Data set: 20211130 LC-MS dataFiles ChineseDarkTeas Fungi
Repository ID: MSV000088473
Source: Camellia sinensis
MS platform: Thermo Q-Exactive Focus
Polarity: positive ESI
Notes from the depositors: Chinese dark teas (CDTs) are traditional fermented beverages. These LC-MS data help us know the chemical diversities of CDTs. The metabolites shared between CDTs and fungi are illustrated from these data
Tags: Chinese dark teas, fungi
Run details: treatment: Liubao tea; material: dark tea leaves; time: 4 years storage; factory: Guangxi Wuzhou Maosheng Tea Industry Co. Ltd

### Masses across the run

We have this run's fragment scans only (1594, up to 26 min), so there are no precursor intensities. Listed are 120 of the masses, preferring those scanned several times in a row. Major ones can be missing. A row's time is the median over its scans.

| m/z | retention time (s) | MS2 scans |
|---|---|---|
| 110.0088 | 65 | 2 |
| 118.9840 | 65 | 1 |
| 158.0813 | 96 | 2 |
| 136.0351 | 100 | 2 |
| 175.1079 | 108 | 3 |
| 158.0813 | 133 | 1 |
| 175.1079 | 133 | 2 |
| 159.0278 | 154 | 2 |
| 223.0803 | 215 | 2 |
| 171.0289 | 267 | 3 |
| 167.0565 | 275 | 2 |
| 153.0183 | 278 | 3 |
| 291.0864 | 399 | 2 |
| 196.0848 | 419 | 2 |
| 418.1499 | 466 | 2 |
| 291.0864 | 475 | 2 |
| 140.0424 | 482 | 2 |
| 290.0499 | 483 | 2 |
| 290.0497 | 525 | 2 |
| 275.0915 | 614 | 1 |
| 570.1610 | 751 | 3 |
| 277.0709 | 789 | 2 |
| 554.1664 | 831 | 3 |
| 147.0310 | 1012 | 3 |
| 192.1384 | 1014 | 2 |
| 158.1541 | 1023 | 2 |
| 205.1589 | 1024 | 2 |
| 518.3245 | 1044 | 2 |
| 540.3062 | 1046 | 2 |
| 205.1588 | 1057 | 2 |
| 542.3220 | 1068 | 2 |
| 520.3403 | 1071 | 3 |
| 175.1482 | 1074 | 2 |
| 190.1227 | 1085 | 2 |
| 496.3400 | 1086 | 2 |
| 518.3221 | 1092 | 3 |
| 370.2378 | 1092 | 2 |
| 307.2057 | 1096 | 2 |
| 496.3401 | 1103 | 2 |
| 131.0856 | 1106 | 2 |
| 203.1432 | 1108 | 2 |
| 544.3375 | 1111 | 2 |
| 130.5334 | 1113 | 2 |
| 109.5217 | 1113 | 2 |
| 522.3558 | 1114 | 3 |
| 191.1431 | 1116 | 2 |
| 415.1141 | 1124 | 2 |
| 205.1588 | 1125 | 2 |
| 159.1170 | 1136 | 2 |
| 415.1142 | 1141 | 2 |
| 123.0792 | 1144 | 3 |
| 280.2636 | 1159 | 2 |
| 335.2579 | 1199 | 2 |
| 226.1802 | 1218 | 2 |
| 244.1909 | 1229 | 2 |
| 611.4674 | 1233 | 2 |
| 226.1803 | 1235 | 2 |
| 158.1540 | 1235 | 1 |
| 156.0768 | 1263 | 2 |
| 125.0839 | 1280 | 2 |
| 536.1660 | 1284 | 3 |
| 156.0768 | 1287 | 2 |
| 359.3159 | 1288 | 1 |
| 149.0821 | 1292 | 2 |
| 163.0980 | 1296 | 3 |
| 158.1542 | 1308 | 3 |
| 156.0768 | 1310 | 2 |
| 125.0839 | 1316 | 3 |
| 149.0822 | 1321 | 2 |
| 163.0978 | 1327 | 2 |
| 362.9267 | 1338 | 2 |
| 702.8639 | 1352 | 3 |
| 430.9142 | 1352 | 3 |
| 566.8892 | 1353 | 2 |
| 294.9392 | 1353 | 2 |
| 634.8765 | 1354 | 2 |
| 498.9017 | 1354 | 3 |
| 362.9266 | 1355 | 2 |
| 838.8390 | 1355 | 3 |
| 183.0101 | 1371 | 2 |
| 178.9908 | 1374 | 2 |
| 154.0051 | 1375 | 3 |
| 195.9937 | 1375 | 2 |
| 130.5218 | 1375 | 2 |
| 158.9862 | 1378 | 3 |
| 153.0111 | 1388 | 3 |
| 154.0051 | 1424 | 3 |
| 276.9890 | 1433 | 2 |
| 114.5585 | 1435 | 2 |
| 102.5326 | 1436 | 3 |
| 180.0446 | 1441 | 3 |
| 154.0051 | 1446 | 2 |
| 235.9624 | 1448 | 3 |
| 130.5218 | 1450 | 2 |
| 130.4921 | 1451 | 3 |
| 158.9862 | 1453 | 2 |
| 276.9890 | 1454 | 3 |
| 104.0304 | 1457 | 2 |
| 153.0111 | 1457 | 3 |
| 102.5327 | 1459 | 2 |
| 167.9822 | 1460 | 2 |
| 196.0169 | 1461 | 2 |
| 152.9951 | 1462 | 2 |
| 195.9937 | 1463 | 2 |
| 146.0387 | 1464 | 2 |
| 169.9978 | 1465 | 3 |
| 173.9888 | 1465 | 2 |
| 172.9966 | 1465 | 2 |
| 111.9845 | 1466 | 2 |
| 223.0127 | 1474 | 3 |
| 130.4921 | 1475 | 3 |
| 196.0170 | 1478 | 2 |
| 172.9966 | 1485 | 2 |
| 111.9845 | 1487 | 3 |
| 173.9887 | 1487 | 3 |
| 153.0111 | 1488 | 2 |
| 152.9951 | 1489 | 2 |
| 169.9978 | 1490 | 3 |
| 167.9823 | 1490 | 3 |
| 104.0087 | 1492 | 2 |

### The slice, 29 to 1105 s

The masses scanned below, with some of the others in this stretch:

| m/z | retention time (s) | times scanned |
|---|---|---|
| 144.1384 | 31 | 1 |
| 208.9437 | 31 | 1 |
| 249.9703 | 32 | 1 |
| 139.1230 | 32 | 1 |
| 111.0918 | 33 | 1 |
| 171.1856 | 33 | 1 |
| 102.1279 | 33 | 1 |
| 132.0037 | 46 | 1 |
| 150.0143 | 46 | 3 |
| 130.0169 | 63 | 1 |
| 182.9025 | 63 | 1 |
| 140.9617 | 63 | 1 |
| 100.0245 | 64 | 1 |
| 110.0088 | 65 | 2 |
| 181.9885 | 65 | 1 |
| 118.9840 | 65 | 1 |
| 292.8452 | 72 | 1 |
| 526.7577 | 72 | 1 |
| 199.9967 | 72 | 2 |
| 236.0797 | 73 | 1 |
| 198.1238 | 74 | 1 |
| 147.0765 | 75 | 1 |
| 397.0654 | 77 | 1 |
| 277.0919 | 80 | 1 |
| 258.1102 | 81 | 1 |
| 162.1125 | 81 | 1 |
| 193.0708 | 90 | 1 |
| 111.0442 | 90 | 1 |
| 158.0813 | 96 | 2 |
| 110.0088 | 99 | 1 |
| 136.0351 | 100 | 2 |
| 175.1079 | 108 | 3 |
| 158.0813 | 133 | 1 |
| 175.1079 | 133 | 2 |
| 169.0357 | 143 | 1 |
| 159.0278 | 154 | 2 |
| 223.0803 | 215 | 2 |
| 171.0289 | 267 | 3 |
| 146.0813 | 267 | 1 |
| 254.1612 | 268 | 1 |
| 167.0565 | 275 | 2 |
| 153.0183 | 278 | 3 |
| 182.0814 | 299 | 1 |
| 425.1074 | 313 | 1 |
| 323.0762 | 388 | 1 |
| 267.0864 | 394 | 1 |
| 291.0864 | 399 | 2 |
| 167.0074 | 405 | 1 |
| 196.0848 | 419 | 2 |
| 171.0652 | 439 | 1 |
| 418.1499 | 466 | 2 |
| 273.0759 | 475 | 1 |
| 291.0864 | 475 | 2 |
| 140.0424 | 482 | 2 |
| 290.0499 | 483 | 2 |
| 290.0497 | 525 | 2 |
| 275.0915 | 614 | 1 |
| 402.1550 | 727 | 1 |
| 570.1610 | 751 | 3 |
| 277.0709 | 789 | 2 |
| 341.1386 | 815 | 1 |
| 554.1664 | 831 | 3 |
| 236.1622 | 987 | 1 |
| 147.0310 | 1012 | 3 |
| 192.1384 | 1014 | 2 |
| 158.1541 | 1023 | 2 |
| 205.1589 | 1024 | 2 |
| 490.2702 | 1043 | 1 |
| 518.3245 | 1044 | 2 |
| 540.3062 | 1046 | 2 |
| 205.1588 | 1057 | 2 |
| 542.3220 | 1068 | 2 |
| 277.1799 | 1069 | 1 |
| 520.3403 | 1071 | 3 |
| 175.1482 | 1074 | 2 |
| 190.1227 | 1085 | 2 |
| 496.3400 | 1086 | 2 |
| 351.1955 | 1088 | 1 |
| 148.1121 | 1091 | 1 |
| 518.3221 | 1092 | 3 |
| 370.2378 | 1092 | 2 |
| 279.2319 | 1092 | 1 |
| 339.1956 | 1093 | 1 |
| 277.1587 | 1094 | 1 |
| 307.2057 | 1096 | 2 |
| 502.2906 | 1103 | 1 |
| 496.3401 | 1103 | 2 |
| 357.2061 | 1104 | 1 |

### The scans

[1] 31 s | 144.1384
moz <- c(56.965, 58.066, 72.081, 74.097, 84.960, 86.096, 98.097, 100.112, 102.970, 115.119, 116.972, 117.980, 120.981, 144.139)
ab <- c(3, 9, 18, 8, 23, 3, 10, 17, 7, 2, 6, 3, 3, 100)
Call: Ion formula C8H18NO+; adduct and structure open.
Peak formulas, by exact mass:
- 58.066 = C3H8N+ loss of C5H10O
- 72.081 = C4H10N+ loss of C4H8O
- 74.097 = C4H12N+ loss of C4H6O
- 86.096 = C5H12N+ loss of C3H6O
- 98.097 = C6H12N+ loss of C2H6O
- 100.112 = C6H14N+ loss of C2H4O
- 144.139 = C8H18NO+ (precursor)
Structure candidates for C8H17NO [M+H]+, most likely first:
- 3-(diethylamino)butan-2-one, CCN(CC)C(C)C(C)=O 0.41
- none of these 0.59

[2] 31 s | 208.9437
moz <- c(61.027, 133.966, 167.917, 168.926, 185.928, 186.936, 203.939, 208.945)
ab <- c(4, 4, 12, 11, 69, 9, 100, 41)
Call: Likely inorganic or metal-containing ion.

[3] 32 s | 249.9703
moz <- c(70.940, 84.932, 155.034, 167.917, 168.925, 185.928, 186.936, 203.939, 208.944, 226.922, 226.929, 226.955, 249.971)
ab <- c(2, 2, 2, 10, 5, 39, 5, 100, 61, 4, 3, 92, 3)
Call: Likely inorganic or metal-containing ion.

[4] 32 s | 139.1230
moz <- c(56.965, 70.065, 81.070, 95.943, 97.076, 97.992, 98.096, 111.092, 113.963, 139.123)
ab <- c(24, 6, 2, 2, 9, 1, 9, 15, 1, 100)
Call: Ion formula C8H15N2+; adduct and structure open.
Peak formulas, by exact mass:
- 70.065 = C4H8N+ loss of C4H7N
- 81.070 = C6H9+ loss of C2H6N2
- 97.076 = C5H9N2+ loss of C3H6
- 98.096 = C6H12N+ loss of C2H3N
- 111.092 = C6H11N2+ loss of C2H4
- 139.123 = C8H15N2+ (precursor)

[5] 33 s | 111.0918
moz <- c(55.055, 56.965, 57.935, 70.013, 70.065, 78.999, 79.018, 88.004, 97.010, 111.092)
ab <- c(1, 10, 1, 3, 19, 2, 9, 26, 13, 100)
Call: Ion formula probably C6H11N2+.

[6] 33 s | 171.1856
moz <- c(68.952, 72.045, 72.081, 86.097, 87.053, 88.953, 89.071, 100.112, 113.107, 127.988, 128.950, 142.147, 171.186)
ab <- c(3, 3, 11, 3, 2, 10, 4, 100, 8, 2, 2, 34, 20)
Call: Ion C10H23N2+, likely [M+H]+ of C10H22N2; structure open.
Peak formulas, by exact mass:
- 72.081 = C4H10N+ loss of C6H13N
- 100.112 = C6H14N+ loss of C4H9N
- 113.107 = C6H13N2+ loss of C4H10
- 171.186 = C10H23N2+ (precursor)
Structure candidates for C10H22N2 [M+H]+, most likely first:
- N,N,N',N'-tetraethylethene-1,2-diamine, CCN(C=CN(CC)CC)CC 0.17
- none of these 0.83

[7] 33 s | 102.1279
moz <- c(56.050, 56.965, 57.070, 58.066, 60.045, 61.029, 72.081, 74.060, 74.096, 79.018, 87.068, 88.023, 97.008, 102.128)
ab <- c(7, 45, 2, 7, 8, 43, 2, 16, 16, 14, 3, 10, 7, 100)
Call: Ion C6H16N+, likely [M+H]+ of C6H15N; structure open.

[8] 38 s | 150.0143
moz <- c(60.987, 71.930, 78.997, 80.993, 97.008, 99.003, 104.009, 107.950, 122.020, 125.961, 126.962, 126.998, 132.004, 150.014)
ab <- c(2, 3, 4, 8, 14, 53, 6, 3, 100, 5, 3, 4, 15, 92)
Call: Precursor loses H2O to 132.004, CO to 122.020.

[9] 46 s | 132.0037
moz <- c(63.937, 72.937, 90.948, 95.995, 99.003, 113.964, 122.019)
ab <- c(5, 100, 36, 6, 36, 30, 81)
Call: Likely inorganic or metal-containing ion.

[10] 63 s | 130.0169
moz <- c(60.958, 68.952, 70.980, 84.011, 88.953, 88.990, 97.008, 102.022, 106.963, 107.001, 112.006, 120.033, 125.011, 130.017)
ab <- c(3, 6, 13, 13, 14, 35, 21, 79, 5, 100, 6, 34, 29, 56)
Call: Precursor loses CO to 102.022, CH2O2 to 84.011.

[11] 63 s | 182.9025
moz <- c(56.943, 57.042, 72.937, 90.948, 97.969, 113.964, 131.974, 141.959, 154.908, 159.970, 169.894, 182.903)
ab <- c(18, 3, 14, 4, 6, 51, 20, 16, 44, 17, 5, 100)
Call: Likely inorganic or metal-containing ion.

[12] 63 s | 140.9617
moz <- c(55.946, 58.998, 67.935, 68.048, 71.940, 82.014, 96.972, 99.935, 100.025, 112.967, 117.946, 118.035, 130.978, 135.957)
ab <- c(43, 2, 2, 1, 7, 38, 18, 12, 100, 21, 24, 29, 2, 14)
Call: Likely inorganic or metal-containing ion. This scan alone may not settle the call.

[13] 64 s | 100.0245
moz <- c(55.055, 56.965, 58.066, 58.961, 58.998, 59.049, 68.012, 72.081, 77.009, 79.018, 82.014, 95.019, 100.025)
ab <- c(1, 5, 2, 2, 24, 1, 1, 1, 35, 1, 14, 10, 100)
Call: Reads as magnesium adduct ion (MgC2H6NO2+).

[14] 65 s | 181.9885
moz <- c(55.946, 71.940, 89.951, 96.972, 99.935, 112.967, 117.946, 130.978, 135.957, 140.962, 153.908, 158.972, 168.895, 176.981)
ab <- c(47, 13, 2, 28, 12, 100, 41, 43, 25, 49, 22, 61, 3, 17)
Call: Likely inorganic or metal-containing ion.

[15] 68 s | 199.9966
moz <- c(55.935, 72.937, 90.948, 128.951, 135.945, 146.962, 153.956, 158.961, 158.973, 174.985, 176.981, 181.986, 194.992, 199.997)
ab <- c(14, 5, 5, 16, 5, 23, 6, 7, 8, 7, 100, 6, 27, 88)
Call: Likely inorganic or metal-containing ion.

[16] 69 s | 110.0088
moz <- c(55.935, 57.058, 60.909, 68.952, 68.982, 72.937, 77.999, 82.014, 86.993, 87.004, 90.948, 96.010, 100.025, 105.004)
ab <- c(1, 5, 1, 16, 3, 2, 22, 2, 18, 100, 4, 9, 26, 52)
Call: Reads as magnesium adduct ion (MgC3H4NO2+).

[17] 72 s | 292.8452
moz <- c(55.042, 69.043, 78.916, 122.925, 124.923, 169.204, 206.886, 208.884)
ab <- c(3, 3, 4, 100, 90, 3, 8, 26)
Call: Likely inorganic or metal-containing ion.

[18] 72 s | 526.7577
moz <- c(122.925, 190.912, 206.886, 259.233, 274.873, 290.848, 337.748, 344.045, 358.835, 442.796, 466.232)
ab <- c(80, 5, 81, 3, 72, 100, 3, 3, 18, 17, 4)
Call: Likely inorganic or metal-containing ion.

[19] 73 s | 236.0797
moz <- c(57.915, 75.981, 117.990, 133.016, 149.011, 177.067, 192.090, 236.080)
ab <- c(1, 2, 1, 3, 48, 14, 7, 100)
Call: Tentatively Hercynine, C[N+](C)(C)C(Cc1cnc[nH]1)C(=O)[O-] (C9H15N3O2, [M+K]+). Likely class: Carboxylic acids and derivatives. This ion alone may not settle the call.
Peak formulas, by exact mass:
- 133.016 = C5H6KN2+ loss of C4H9NO2
- 149.011 = C5H6KN2O+ loss of C4H9NO
- 192.090 = C8H15KN3+ loss of CO2
- 236.080 = C9H15KN3O2+ (precursor)

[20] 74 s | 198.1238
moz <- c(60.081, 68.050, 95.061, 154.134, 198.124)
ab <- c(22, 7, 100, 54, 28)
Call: Comes out with scan 19, and together they fit one molecule, C9H15N3O2, as [M+K]+ there and [M+H]+ here. Likely Hercynine, C[N+](C)(C)C(Cc1cnc[nH]1)C(=O)[O-] (C9H15N3O2, [M+H]+). Likely class: Carboxylic acids and derivatives.
Peak formulas, by exact mass:
- 60.081 = C3H10N+ protonated trimethylamine
- 68.050 = C4H6N+ loss of C5H10N2O2
- 95.061 = C5H7N2+ loss of C4H9NO2
- 154.134 = C8H16N3+ loss of CO2
- 198.124 = C9H16N3O2+ (precursor)
Structure candidates for C9H15N3O2 [M+H]+, most likely first:
- Hercynine, C[N+](C)(C)C(Cc1cnc[nH]1)C(=O)[O-] 0.71
- none of these 0.29

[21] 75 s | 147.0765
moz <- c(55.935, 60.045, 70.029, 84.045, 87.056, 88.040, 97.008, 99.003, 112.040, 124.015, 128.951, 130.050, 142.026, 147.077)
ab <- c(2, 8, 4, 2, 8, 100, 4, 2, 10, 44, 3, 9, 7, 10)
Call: Ion C5H11N2O3+, likely [M+H]+ of C5H10N2O3; structure open.
Peak formulas, by exact mass:
- 60.045 = C2H6NO+ loss of C3H5NO2
- 70.029 = C3H4NO+ loss of C2H7NO2
- 87.056 = C3H7N2O+ loss of C2H4O2
- 88.040 = C3H6NO2+ loss of C2H5NO
- 112.040 = C5H6NO2+ loss of H2O + NH3
- 130.050 = C5H8NO3+ loss of NH3
- 147.077 = C5H11N2O3+ (precursor)
Structure candidates for C5H10N2O3 [M+H]+, most likely first:
- 3-acetamido-3-aminopropanoic acid, CC(=O)NC(N)CC(=O)O 0.18
- 3,5-diamino-5-oxopentanoic acid, NC(=O)CC(N)CC(=O)O 0.14
- none of these 0.68

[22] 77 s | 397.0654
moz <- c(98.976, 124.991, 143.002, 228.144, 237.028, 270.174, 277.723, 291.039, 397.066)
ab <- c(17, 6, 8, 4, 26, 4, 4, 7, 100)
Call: Reads as calcium adduct ion (CaC12H21O12+).

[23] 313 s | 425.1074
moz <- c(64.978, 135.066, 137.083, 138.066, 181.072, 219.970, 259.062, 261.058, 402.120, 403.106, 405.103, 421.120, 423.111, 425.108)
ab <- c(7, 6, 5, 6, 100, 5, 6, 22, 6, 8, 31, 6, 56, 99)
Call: Precursor loses HF to 405.103. By mass alone: 138.066 C6H8N3O+, 137.083 C6H9N4+, 135.066 C6H7N4+.

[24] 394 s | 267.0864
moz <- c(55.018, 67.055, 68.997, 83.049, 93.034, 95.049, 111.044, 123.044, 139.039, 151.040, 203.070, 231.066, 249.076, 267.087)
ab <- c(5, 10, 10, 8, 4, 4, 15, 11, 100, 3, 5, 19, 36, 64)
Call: Ion formula C13H15O6+; adduct and structure open.
Peak formulas, by exact mass:
- 55.018 = C3H3O+
- 67.055 = C5H7+
- 68.997 = C3HO2+ loss of C10H14O4
- 83.049 = C5H7O+ loss of C8H8O5
- 93.034 = C6H5O+ loss of C7H10O5
- 111.044 = C6H7O2+ loss of C7H8O4
- 123.044 = C7H7O2+ loss of C6H8O4
- 139.039 = C7H7O3+ loss of C6H8O3
- 203.070 = C12H11O3+ loss of CH2O2 + H2O
- 231.066 = C13H11O4+ loss of 2 H2O
- 249.076 = C13H13O5+ loss of H2O
- 267.087 = C13H15O6+ (precursor)

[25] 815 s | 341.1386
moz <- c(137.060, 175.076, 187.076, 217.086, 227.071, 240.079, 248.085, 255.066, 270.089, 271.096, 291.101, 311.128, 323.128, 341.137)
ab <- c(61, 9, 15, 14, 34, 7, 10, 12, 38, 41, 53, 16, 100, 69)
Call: Likely pinoresinol, COc1cc(C2OCC3C(c4ccc(O)c(OC)c4)OCC23)ccc1O (C20H22O6, [M+H-H2O]+). Likely class: Furanoid lignans.
Peak formulas, by exact mass:
- 137.060 = C8H9O2+
- 175.076 = C11H11O2+ loss of C9H10O3
- 187.076 = C12H11O2+ loss of C8H10O3
- 217.086 = C13H13O3+ loss of C7H8O2
- 227.071 = C14H11O3+ loss of C6H10O2
- 255.066 = C15H11O4+ loss of C5H10O
- 270.089 = C16H14O4+•
- 271.096 = C16H15O4+ loss of C4H6O
- 311.128 = C19H19O4+ loss of CH2O
- 323.128 = C20H19O4+ loss of H2O
- 341.137 = C20H21O5+ (precursor)
Structure candidates for C20H22O6 [M+H-H2O]+, most likely first:
- pinoresinol, COc1cc(C2OCC3C(c4ccc(O)c(OC)c4)OCC23)ccc1O 0.72
- COc1cc(C2c3cc(O)c(OC)cc3CC3C(O)OCC23)ccc1O 0.06
- COc1ccc(C2OCC3C(c4ccc(O)c(OC)c4)OCC23)cc1O 0.06
- COc1cc(C2c3cc(O)c(OC)cc3C(O)C3COCC23)ccc1O 0.04
- COc1ccc(C2OCC3C(c4ccc(OC)c(O)c4)OCC23)cc1O 0.03
- none of these 0.09

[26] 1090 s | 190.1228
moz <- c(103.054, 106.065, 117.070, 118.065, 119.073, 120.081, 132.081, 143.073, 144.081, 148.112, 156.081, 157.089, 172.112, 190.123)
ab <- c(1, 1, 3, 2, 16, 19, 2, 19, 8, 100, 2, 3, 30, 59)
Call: Ion C12H16NO+, likely [M+H]+ of C12H15NO; structure open.
Peak formulas, by exact mass:
- 119.073 = C8H9N+•
- 120.081 = C8H10N+ loss of C4H6O
- 143.073 = C10H9N+•
- 144.081 = C10H10N+ loss of C2H6O
- 148.112 = C10H14N+ loss of C2H2O
- 172.112 = C12H14N+ loss of H2O
- 190.123 = C12H16NO+ (precursor)

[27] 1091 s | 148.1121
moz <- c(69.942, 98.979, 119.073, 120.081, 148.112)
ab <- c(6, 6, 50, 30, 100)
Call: Ion C10H14N+, likely [M+H]+ of C10H13N; structure open.
Peak formulas, by exact mass:
- 119.073 = C8H9N+•
- 120.081 = C8H10N+ loss of C2H4
- 148.112 = C10H14N+ (precursor)

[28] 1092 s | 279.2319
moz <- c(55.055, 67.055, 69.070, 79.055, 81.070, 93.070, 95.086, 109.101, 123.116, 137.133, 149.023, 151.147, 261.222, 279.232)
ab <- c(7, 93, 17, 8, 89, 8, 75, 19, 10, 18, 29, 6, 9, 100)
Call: Ion formula C18H31O2+; adduct and structure open. Likely class: Fatty Acyls.
Peak formulas, by exact mass:
- 55.055 = C4H7+
- 67.055 = C5H7+
- 69.070 = C5H9+
- 79.055 = C6H7+
- 81.070 = C6H9+ loss of C12H22O2
- 93.070 = C7H9+ loss of C11H22O2
- 95.086 = C7H11+ loss of C11H20O2
- 109.101 = C8H13+ loss of C10H18O2
- 123.116 = C9H15+ loss of C9H16O2
- 137.133 = C10H17+ loss of C8H14O2
- 261.222 = C18H29O+ loss of H2O
- 279.232 = C18H31O2+ (precursor)

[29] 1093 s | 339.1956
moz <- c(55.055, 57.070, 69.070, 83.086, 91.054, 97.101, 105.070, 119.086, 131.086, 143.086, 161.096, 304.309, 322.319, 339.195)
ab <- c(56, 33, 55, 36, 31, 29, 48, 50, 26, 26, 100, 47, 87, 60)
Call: Ion formula C22H27O3+; adduct and structure open. This ion alone may not settle the call.
Peak formulas, by exact mass:
- 55.055 = C4H7+
- 57.070 = C4H9+
- 69.070 = C5H9+
- 83.086 = C6H11+
- 91.054 = C7H7+
- 97.101 = C7H13+
- 105.070 = C8H9+
- 119.086 = C9H11+
- 131.086 = C10H11+
- 143.086 = C11H11+ loss of C11H16O3
- 161.096 = C11H13O+ loss of C11H14O2
- 339.195 = C22H27O3+ (precursor)

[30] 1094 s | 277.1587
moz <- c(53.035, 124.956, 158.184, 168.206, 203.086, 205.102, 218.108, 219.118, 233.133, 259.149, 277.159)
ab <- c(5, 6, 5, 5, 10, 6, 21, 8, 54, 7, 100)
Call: Ion formula C20H21O+; adduct and structure open.
Peak formulas, by exact mass:
- 203.086 = C16H11+ loss of C4H10O
- 205.102 = C16H13+ loss of C4H8O
- 219.118 = C17H15+ loss of C3H6O
- 233.133 = C18H17+ loss of C2H4O
- 259.149 = C20H19+ loss of H2O
- 277.159 = C20H21O+ (precursor)

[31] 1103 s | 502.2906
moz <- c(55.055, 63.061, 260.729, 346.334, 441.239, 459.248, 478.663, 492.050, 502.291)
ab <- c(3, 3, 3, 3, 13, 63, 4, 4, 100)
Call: Probably LPE 18:1, C23H46NO7P, as [M+Na]+.
Peak formulas, by exact mass:
- 55.055 = C4H7+
- 441.239 = C21H39NaO6P+ loss of C2H7NO
- 459.248 = C21H41NaO7P+ loss of C2H5N
- 502.291 = C23H46NNaO7P+ (precursor)

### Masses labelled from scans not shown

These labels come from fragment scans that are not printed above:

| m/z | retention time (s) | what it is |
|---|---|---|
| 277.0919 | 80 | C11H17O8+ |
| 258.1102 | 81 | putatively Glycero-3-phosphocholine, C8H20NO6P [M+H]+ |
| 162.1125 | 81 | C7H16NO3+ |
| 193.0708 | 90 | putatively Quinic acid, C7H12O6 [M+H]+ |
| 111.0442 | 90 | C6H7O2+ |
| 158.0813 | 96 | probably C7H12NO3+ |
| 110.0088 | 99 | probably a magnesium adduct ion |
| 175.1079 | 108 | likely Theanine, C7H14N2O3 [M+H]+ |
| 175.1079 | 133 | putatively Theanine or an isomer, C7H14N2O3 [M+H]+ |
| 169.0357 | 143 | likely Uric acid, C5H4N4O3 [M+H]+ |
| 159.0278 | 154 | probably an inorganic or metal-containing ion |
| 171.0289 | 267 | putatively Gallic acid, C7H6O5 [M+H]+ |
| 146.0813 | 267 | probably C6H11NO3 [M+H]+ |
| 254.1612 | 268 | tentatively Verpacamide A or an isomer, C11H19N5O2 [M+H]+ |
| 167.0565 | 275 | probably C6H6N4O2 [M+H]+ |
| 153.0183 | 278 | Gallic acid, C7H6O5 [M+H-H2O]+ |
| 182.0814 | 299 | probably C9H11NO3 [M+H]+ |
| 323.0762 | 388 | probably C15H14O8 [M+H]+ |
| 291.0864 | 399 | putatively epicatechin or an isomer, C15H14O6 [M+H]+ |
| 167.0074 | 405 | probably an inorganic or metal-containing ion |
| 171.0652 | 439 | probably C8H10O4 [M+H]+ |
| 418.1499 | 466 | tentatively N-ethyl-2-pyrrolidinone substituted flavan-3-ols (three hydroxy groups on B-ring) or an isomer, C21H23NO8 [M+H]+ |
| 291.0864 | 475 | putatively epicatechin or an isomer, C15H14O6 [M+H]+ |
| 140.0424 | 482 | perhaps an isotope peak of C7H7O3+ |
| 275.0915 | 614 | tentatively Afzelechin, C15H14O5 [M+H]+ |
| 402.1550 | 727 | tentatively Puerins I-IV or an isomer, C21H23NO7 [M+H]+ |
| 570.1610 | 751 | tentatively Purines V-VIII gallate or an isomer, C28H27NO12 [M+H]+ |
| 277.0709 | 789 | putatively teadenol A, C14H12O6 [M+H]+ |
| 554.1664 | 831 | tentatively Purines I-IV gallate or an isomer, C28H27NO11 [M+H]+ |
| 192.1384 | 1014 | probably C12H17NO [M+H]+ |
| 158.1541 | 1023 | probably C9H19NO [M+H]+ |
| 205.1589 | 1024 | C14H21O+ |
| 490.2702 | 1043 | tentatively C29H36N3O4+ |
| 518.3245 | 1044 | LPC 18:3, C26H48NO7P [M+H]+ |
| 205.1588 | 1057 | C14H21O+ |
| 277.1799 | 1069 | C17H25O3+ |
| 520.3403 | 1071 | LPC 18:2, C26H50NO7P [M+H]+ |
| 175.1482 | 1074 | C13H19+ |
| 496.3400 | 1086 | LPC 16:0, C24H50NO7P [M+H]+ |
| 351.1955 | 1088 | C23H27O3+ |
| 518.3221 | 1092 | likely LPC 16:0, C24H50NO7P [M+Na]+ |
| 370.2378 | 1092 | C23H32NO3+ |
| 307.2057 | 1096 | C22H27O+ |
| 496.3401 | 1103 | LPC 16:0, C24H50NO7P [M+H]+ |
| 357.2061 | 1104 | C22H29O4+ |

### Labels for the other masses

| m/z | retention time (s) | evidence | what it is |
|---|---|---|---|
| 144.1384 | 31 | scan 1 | C8H18NO+ |
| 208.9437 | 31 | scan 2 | probably an inorganic or metal-containing ion |
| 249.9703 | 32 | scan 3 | probably an inorganic or metal-containing ion |
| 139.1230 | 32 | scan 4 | C8H15N2+ |
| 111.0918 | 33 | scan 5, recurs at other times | tentatively C6H11N2+ (perhaps background, or a peak's tail) |
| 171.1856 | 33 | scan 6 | probably C10H22N2 [M+H]+ |
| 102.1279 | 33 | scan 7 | probably C6H15N [M+H]+ |
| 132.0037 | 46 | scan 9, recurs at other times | probably an inorganic or metal-containing ion (perhaps background, or a peak's tail) |
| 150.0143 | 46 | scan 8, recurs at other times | unlabelled (perhaps background, or a peak's tail) |
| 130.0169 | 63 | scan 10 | unlabelled |
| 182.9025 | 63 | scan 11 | probably an inorganic or metal-containing ion |
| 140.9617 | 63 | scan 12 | probably an inorganic or metal-containing ion |
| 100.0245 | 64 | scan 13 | probably a magnesium adduct ion |
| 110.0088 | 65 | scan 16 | probably a magnesium adduct ion |
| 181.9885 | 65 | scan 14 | probably an inorganic or metal-containing ion |
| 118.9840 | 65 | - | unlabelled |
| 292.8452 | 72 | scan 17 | probably an inorganic or metal-containing ion |
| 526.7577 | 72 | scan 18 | probably an inorganic or metal-containing ion |
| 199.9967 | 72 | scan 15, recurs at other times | probably an inorganic or metal-containing ion (perhaps background, or a peak's tail) |
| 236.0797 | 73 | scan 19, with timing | probably [M+K]+ of the molecule that gives 198.1238 (likely Hercynine) |
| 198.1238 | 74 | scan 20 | likely Hercynine, C9H15N3O2 [M+H]+ |
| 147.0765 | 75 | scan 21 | probably C5H10N2O3 [M+H]+ |
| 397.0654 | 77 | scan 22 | probably a calcium adduct ion |
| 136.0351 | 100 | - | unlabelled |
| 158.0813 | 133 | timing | probably [M+H-NH3]+ of the molecule that gives 175.1079 (putatively Theanine or an isomer) |
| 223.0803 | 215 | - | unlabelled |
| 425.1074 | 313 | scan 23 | unlabelled |
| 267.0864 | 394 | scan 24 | C13H15O6+ |
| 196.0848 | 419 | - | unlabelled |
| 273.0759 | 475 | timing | probably [M+H-H2O]+ of the molecule that gives 291.0864 (putatively epicatechin or an isomer) |
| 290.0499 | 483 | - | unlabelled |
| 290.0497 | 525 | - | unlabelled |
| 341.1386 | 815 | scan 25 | likely pinoresinol, C20H22O6 [M+H-H2O]+ |
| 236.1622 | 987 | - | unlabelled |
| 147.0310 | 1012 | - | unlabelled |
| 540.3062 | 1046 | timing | probably [M+Na]+ of the molecule that gives 518.3245 (LPC 18:3) |
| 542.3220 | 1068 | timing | probably [M+Na]+ of the molecule that gives 520.3403 (LPC 18:2) |
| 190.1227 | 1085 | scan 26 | probably C12H15NO [M+H]+ |
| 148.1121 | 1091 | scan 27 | probably C10H13N [M+H]+ |
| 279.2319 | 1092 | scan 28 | C18H31O2+ |
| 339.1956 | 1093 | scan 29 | probably C22H27O3+ |
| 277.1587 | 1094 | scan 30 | C20H21O+ |
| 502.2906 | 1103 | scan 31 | likely LPE 18:1, C23H46NO7P [M+Na]+ |

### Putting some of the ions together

- At 74 s, 2 masses probably come from one molecule, likely Hercynine (C9H15N3O2): 198.1238 [M+H]+ and 236.0797 [M+K]+.
- At 133 s, 2 masses probably come from one molecule, putatively Theanine or an isomer (C7H14N2O3): 175.1079 [M+H]+ and 158.0813 [M+H-NH3]+.
- At 475 s, 2 masses probably come from one molecule, putatively epicatechin or an isomer (C15H14O6): 291.0864 [M+H]+ and 273.0759 [M+H-H2O]+.
- At 1044 s, 2 masses probably come from one molecule, LPC 18:3 (C26H48NO7P): 518.3245 [M+H]+ and 540.3062 [M+Na]+.
- At 1071 s, 2 masses probably come from one molecule, LPC 18:2 (C26H50NO7P): 520.3403 [M+H]+ and 542.3220 [M+Na]+.